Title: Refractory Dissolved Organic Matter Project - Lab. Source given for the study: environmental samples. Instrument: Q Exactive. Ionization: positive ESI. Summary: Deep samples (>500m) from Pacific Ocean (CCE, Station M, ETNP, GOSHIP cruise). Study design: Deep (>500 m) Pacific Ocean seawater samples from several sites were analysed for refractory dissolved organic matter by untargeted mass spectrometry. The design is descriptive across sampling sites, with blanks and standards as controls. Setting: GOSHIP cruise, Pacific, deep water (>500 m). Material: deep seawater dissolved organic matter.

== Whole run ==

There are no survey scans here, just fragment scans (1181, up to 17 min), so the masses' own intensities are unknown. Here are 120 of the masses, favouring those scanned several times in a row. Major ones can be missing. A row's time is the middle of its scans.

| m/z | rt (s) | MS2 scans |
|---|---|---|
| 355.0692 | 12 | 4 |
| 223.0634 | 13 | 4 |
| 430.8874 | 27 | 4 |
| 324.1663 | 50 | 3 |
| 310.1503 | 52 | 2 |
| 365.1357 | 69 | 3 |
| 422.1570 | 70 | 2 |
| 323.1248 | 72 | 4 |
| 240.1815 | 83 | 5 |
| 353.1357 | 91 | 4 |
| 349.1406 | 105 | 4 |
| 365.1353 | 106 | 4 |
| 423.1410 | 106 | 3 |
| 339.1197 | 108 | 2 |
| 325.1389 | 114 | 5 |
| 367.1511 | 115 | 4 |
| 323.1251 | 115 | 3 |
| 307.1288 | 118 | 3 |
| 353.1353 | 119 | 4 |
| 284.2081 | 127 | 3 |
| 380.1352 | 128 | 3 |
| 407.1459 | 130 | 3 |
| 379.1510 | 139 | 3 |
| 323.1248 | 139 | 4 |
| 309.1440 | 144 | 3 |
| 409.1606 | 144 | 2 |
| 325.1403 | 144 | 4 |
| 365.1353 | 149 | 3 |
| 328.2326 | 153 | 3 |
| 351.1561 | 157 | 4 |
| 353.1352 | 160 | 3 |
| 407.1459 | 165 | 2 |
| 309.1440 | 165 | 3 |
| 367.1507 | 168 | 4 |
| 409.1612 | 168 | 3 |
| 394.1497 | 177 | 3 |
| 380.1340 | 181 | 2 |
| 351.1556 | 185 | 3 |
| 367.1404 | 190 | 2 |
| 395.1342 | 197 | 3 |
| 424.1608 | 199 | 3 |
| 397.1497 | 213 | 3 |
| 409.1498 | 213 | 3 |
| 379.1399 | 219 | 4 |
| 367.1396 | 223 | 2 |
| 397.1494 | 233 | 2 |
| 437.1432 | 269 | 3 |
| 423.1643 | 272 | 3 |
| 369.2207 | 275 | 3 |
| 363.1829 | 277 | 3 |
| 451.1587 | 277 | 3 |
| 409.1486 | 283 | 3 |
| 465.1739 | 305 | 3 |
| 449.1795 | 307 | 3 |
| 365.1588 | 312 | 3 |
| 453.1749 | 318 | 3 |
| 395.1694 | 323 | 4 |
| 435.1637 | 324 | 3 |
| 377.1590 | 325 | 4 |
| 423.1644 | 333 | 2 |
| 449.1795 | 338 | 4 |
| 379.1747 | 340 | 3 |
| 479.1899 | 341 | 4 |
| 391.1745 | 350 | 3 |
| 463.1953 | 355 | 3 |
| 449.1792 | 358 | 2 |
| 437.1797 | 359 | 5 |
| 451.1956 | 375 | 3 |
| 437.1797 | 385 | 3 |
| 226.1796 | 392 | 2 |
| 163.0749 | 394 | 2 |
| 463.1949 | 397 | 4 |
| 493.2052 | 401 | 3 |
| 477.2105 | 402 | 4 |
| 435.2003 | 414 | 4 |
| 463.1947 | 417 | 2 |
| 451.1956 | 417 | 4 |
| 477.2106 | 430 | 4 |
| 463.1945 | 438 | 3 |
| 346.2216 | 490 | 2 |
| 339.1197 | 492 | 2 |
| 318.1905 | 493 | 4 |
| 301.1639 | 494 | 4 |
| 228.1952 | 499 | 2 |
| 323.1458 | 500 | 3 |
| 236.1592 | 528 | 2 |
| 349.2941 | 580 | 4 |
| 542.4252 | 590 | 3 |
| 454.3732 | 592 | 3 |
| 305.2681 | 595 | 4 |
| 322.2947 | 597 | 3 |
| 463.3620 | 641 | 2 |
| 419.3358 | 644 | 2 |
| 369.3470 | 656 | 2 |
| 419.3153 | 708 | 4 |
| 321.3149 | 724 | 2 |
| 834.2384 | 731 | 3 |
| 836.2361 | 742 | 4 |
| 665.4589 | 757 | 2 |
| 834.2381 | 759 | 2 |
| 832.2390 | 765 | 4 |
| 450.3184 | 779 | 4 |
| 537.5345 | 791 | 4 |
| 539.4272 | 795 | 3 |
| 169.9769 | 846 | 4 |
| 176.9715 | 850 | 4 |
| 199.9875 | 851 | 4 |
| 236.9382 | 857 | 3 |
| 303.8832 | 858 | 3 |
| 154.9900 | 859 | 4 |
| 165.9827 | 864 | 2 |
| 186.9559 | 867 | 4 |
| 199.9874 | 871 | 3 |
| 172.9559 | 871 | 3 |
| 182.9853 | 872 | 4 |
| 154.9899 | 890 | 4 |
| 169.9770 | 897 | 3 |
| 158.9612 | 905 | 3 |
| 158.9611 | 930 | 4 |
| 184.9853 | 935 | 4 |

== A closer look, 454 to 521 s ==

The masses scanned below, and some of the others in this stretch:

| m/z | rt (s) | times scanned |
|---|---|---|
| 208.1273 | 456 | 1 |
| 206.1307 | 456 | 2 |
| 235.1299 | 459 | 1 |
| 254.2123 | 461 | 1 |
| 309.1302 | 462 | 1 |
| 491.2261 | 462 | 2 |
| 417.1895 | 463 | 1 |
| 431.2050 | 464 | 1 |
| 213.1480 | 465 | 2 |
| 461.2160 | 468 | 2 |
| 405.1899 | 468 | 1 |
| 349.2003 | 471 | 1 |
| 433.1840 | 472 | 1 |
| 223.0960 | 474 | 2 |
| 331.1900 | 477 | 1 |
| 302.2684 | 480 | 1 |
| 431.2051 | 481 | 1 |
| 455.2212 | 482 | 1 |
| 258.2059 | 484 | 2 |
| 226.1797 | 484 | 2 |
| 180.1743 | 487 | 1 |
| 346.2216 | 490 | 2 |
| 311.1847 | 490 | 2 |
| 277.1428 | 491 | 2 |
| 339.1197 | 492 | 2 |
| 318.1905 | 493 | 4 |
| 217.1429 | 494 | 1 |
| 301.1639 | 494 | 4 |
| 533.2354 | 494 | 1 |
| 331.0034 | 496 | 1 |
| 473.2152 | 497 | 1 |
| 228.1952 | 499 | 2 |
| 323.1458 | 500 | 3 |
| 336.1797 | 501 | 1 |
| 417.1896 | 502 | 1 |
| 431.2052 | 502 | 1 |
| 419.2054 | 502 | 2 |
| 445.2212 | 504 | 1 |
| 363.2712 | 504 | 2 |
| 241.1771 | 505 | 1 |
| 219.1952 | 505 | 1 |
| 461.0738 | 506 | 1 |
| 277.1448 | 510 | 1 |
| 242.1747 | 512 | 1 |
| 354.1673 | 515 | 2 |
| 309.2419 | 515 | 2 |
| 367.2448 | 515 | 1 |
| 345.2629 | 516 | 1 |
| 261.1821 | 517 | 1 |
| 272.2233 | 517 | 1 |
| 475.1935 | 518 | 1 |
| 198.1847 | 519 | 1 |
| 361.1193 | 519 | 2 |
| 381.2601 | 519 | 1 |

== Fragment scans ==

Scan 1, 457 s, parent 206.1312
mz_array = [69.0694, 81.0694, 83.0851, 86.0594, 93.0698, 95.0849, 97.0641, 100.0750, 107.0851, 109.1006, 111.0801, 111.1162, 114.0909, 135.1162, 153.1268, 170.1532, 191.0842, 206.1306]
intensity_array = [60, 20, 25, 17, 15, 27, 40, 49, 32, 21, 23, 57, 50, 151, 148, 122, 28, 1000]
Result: Neutral losses: HCl to 170.1532. Small ions: 170.1532 C10H20NO+, 153.1268 C10H17O+, 135.1162 C10H15+, 114.0909 C6H12NO+, 111.1162 C8H15+, 100.0750 C5H10NO+, 86.0594 C4H8NO+, 83.0851 C6H11+, 69.0694 C5H9+.

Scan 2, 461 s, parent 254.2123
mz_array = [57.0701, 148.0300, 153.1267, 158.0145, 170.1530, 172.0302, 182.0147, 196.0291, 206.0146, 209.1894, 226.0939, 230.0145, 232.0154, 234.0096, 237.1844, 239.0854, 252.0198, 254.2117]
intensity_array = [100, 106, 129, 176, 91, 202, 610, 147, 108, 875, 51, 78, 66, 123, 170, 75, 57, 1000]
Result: Neutral losses: NH3 to 237.1844, CH3NO to 209.1894. Small ions: 170.1530 C10H20NO+, 153.1267 C10H17O+, 57.0701 C4H9+.

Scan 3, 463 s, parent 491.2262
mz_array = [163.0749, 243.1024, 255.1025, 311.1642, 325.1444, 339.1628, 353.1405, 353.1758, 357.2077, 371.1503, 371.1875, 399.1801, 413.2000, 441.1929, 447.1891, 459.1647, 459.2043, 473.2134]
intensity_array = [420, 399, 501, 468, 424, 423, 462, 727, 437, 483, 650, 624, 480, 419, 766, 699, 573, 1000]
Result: Best ion formula, uncertain: C26H35O9+. A better scan would help confirm this.

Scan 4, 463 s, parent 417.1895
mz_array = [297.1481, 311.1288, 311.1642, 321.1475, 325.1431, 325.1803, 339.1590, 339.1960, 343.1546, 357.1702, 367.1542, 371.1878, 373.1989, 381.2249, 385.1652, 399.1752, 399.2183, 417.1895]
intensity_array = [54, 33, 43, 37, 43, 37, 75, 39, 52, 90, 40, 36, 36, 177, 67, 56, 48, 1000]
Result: C23H29O7+; most likely C23H28O7 as [M+H]+. No structure assigned.

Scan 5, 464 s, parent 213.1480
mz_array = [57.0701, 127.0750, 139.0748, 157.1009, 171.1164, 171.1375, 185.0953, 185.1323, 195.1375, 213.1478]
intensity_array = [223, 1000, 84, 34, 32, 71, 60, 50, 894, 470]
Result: The ion is C12H21O3+.
Annotated peaks:
  m/z 213.1478 C12H21O3+ (precursor)
  m/z 195.1375 C12H19O2+ (loss of H2O)
  m/z 171.1375 C10H19O2+ (loss of C2H2O)
  m/z 139.0748 C8H11O2+ (loss of C4H10O)
  m/z 127.0750 C7H11O2+ (loss of C5H10O)
  m/z 57.0701 C4H9+

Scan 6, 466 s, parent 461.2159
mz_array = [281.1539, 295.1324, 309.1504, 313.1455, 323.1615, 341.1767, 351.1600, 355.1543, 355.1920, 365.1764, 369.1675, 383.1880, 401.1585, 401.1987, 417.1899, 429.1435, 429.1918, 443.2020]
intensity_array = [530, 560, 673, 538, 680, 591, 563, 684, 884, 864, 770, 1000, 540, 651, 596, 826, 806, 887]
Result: The ion is C25H33O8+. A better scan would help confirm this.

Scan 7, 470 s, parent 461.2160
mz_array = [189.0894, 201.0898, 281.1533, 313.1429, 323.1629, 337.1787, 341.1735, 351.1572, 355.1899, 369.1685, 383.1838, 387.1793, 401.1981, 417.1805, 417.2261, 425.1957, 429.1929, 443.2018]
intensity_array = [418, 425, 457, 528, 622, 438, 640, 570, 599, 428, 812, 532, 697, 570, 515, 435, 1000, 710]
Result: Best ion formula, uncertain: C25H33O8+.
Annotated peaks:
  m/z 425.1957 C25H29O6+ (loss of 2 H2O)
  m/z 417.2261 C24H33O6+ (loss of CO2)
  m/z 387.1793 C22H27O6+ (loss of C3H6O2)
  m/z 383.1838 C23H27O5+ (loss of C2H6O3)
  m/z 369.1685 C22H25O5+ (loss of C3H8O3)
  m/z 355.1899 C22H27O4+
  m/z 351.1572 C22H23O4+
  m/z 341.1735 C21H25O4+
  m/z 337.1787 C22H25O3+
  m/z 323.1629 C21H23O3+
  m/z 313.1429 C19H21O4+
  m/z 281.1533 C19H21O2+
  m/z 201.0898 C13H13O2+
  m/z 189.0894 C12H13O2+

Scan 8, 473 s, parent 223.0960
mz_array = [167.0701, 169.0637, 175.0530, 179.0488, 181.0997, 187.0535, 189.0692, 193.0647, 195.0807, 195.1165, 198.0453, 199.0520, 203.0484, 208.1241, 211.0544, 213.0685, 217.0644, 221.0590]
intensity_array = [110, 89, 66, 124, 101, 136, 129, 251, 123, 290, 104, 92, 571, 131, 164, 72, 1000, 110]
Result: The ion is C12H15O4+. A better scan would help confirm this.

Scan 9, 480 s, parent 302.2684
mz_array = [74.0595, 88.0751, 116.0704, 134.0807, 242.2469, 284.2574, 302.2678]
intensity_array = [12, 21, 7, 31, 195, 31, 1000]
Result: The ion is C17H36NO3+.
Annotated peaks:
  m/z 302.2678 C17H36NO3+ (precursor)
  m/z 284.2574 C17H34NO2+ (loss of H2O)
  m/z 242.2469 C15H32NO+ (loss of C2H4O2)
  m/z 134.0807 C5H12NO3+
  m/z 88.0751 C4H10NO+
  m/z 74.0595 C3H8NO+

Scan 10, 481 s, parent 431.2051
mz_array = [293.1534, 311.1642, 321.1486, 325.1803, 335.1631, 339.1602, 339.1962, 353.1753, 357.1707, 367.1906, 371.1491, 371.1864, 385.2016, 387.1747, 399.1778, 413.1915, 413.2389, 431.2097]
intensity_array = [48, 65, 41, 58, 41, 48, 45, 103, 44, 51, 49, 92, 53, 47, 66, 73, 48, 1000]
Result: Neutral losses: CH4O to 399.1778.

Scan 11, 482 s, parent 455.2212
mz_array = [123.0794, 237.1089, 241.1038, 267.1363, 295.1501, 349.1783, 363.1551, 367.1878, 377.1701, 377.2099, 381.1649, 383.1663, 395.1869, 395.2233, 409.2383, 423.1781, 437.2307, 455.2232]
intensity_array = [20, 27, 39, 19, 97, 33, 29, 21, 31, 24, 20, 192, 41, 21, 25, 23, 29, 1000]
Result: No annotation.

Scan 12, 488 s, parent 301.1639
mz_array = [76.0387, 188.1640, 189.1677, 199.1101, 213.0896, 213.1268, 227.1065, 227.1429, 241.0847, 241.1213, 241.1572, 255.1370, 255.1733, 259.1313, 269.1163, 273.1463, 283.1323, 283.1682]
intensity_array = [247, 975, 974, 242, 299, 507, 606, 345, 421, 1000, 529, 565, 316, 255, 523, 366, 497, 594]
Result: Likely calcium adduct ion: CaC13H29N2OS+.

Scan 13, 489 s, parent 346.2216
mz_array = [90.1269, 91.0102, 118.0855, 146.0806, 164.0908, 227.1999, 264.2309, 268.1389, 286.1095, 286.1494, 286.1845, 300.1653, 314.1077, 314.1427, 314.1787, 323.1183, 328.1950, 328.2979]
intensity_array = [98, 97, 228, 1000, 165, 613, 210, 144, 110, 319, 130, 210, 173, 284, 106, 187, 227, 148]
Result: Best ion formula, uncertain: C17H32NO6+.

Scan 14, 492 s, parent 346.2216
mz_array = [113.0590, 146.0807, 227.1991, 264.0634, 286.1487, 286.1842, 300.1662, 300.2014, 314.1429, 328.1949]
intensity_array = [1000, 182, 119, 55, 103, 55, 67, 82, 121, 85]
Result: Best ion formula, uncertain: C17H32NO6+.
Candidates for C17H28O6 [M+NH4]+, with the chance of each:
  C=CC(=O)OCCCOCC(C)(C)COCCCOC(=O)C=C 0.20
  other 0.80
Annotated peaks:
  m/z 227.1991 C14H27O2+
  m/z 146.0807 C6H12NO3+
  m/z 113.0590 C6H9O2+

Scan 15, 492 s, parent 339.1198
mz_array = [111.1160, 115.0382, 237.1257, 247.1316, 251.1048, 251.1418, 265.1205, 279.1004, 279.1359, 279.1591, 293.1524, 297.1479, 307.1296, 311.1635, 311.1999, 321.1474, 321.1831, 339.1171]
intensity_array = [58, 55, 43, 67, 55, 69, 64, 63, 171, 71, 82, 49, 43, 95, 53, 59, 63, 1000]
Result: Best ion formula, uncertain: C18H20NaO5+.

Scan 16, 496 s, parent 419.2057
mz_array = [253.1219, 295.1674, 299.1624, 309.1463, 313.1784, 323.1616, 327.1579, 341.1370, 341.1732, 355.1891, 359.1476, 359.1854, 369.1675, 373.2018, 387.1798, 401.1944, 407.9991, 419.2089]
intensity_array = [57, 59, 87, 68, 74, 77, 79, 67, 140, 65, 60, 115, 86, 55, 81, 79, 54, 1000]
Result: Neutral losses: H2O to 401.1944, CH4O to 387.1798, CH2O2 + H2O to 355.1891. Tentative formulas, best first: C24H27N4O3+ 0.11.

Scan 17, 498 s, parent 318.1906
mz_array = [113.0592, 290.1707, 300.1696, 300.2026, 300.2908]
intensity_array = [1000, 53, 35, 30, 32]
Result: Best ion formula, uncertain: C15H28NO6+. Another ion of the same compound would help confirm this.
Annotated peaks:
  m/z 113.0592 C6H9O2+

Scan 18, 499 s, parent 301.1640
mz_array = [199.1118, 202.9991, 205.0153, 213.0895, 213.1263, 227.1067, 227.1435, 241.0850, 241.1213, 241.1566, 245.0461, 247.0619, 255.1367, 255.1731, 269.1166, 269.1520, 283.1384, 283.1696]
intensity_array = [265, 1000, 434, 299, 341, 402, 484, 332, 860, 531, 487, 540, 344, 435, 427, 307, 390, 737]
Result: Best ion formula, uncertain: C15H25O6+. Another ion of the same compound would help confirm this.

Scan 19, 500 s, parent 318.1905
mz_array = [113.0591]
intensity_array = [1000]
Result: The ion is C15H28NO6+.
Annotated peaks:
  m/z 113.0591 C6H9O2+

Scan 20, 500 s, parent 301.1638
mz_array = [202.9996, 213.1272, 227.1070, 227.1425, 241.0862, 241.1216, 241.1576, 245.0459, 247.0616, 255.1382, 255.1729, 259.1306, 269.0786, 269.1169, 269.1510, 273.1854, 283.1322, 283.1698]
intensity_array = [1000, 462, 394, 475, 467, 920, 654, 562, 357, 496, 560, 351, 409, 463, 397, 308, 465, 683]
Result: Best ion formula, uncertain: C15H25O6+. Another ion of the same compound would help confirm this.

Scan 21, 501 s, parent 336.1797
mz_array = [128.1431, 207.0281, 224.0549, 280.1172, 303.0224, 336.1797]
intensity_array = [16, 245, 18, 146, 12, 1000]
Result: Best ion formula, uncertain: C18H26NO5+.
Annotated peaks:
  m/z 336.1797 C18H26NO5+ (precursor)
  m/z 280.1172 C14H18NO5+ (loss of C4H8)
  m/z 224.0549 C10H10NO5+
  m/z 207.0281 C10H7O5+
  m/z 128.1431 C8H18N+

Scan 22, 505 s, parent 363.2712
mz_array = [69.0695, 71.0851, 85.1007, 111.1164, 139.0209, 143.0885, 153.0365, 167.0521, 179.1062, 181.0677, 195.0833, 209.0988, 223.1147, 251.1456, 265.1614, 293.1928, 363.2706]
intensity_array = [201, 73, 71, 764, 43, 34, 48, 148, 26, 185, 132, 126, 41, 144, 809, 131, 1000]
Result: Best ion formula, uncertain: C23H39OS+.
Annotated peaks:
  m/z 363.2706 C23H39OS+ (precursor)
  m/z 293.1928 C18H29OS+ (loss of C5H10)
  m/z 265.1614 C16H25OS+ (loss of C7H14)
  m/z 251.1456 C15H23OS+
  m/z 223.1147 C13H19OS+
  m/z 209.0988 C12H17OS+
  m/z 195.0833 C11H15OS+
  m/z 181.0677 C10H13OS+
  m/z 167.0521 C9H11OS+
  m/z 153.0365 C8H9OS+
  m/z 143.0885 C8H15S+
  m/z 139.0209 C7H7OS+
  m/z 111.1164 C8H15+
  m/z 85.1007 C6H13+
  m/z 71.0851 C5H11+
  m/z 69.0695 C5H9+

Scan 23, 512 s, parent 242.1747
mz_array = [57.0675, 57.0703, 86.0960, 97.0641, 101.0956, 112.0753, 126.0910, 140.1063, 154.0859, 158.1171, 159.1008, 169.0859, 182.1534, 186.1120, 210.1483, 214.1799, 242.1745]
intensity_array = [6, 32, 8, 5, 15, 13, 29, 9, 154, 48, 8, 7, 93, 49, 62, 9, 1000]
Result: The ion is C13H24NO3+.
Annotated peaks:
  m/z 242.1745 C13H24NO3+ (precursor)
  m/z 214.1799 C12H24NO2+ (loss of CO)
  m/z 210.1483 C12H20NO2+ (loss of CH4O)
  m/z 186.1120 C9H16NO3+ (loss of C4H8)
  m/z 182.1534 C11H20NO+ (loss of C2H4O2)
  m/z 169.0859 C9H13O3+ (loss of C4H11N)
  m/z 159.1008 C8H15O3+ (loss of C5H9N)
  m/z 158.1171 C8H16NO2+ (loss of C5H8O)
  m/z 154.0859 C8H12NO2+ (loss of C5H12O)
  m/z 140.1063 C8H14NO+
  m/z 126.0910 C7H12NO+
  m/z 112.0753 C6H10NO+
  m/z 101.0956 C6H13O+
  m/z 86.0960 C5H12N+
  m/z 57.0703 C4H9+

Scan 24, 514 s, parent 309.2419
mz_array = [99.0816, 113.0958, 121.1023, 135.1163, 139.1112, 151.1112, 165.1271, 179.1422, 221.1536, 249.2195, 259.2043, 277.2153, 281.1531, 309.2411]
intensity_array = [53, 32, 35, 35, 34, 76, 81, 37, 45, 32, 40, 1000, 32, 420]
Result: The ion is C19H33O3+.
Annotated peaks:
  m/z 309.2411 C19H33O3+ (precursor)
  m/z 277.2153 C18H29O2+ (loss of CH4O)
  m/z 221.1536 C14H21O2+ (loss of C5H12O)
  m/z 165.1271 C11H17O+
  m/z 151.1112 C10H15O+

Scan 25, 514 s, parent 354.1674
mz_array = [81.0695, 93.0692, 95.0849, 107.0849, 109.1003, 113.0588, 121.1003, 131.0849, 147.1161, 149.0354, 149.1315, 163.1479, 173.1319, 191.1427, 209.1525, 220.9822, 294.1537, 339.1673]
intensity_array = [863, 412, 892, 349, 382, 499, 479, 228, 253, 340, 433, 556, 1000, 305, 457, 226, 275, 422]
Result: Tentative formulas, best first: C14H29NO7P+ 0.52. Assuming C14H29NO7P+: assigned product ions: 209.1525 C13H21O2+, 191.1427 C13H19O+, 173.1319 C13H17+, 163.1479 C12H19+, 149.1315 C11H17+, 149.0354 C5H10O3P+, 147.1161 C11H15+, 131.0849 C10H11+, 121.1003 C9H13+, 113.0588 C6H9O2+, 109.1003 C8H13+, 107.0849 C8H11+, 95.0849 C7H11+, 93.0692 C7H9+, 81.0695 C6H9+.

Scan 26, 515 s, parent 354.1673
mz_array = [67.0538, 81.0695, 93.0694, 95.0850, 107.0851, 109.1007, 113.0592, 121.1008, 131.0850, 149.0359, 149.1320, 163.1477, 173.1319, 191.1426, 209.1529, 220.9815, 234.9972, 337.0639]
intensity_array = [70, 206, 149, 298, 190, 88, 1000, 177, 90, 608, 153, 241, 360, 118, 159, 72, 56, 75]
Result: Tentative formulas, best first: C14H29NO7P+ 0.60. Assuming C14H29NO7P+: assigned ions: 209.1529 C13H21O2+, 191.1426 C13H19O+, 173.1319 C13H17+, 163.1477 C12H19+, 149.1320 C11H17+, 149.0359 C5H10O3P+, 131.0850 C10H11+, 121.1008 C9H13+, 113.0592 C6H9O2+, 109.1007 C8H13+, 107.0851 C8H11+, 95.0850 C7H11+, 93.0694 C7H9+, 81.0695 C6H9+, 67.0538 C5H7+.

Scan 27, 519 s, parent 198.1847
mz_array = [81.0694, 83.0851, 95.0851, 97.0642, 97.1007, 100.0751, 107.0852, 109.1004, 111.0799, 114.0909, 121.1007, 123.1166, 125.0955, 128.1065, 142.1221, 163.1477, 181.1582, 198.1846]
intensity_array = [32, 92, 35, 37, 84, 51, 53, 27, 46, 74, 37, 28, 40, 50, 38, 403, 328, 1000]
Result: The ion is C12H24NO+.
Annotated peaks:
  m/z 198.1846 C12H24NO+ (precursor)
  m/z 181.1582 C12H21O+ (loss of NH3)
  m/z 163.1477 C12H19+ (loss of H2O + NH3)
  m/z 142.1221 C8H16NO+ (loss of C4H8)
  m/z 128.1065 C7H14NO+ (loss of C5H10)
  m/z 125.0955 C8H13O+ (loss of C4H11N)
  m/z 123.1166 C9H15+ (loss of C3H9NO)
  m/z 121.1007 C9H13+
  m/z 114.0909 C6H12NO+ (loss of C6H12)
  m/z 111.0799 C7H11O+ (loss of C5H13N)
  m/z 109.1004 C8H13+ (loss of C4H11NO)
  m/z 107.0852 C8H11+
  m/z 100.0751 C5H10NO+ (loss of C7H14)
  m/z 97.1007 C7H13+
  m/z 97.0642 C6H9O+
  m/z 95.0851 C7H11+
  m/z 83.0851 C6H11+
  m/z 81.0694 C6H9+

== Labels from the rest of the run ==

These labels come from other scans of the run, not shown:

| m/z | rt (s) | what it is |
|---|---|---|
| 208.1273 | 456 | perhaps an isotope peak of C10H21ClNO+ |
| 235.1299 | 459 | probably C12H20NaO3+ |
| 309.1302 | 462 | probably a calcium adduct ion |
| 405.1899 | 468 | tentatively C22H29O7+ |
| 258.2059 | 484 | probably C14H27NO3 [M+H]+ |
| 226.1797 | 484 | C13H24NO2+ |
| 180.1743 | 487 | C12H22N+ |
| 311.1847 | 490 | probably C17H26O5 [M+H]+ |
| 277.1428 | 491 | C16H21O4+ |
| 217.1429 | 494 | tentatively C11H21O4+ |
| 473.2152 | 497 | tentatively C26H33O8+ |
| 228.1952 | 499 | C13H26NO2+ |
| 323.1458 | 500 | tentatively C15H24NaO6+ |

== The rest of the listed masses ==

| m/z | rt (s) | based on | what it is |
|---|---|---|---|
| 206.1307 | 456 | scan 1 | no label |
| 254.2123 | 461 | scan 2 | no label |
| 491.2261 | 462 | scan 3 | tentatively C26H35O9+ |
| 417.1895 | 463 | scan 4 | probably C23H28O7 [M+H]+ |
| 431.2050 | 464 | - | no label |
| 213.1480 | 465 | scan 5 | C12H21O3+ |
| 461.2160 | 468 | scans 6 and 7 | probably C25H33O8+ |
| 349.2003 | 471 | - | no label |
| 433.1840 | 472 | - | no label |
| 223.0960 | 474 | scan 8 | probably C12H15O4+ |
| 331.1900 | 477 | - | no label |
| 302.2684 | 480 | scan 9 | C17H36NO3+ |
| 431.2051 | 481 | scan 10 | no label |
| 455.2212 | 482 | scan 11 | no label |
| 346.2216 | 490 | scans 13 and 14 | tentatively C17H32NO6+ |
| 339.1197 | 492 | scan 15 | tentatively C18H20NaO5+ |
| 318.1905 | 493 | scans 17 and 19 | tentatively C15H28NO6+ |
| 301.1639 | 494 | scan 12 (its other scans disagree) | probably a calcium adduct ion |
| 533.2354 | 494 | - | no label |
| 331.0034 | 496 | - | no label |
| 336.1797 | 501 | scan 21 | tentatively C18H26NO5+ |
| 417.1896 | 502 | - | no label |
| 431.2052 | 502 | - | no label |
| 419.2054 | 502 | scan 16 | no label |
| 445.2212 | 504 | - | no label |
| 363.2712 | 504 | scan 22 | tentatively C23H39OS+ |
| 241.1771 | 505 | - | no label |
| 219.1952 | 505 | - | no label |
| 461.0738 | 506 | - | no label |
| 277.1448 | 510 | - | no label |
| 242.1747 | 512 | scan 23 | C13H24NO3+ |
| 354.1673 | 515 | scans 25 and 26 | no label |
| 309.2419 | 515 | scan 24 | C19H33O3+ |
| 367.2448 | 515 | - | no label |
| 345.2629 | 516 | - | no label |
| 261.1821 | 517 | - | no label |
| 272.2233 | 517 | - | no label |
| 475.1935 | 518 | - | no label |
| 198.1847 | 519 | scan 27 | C12H24NO+ |
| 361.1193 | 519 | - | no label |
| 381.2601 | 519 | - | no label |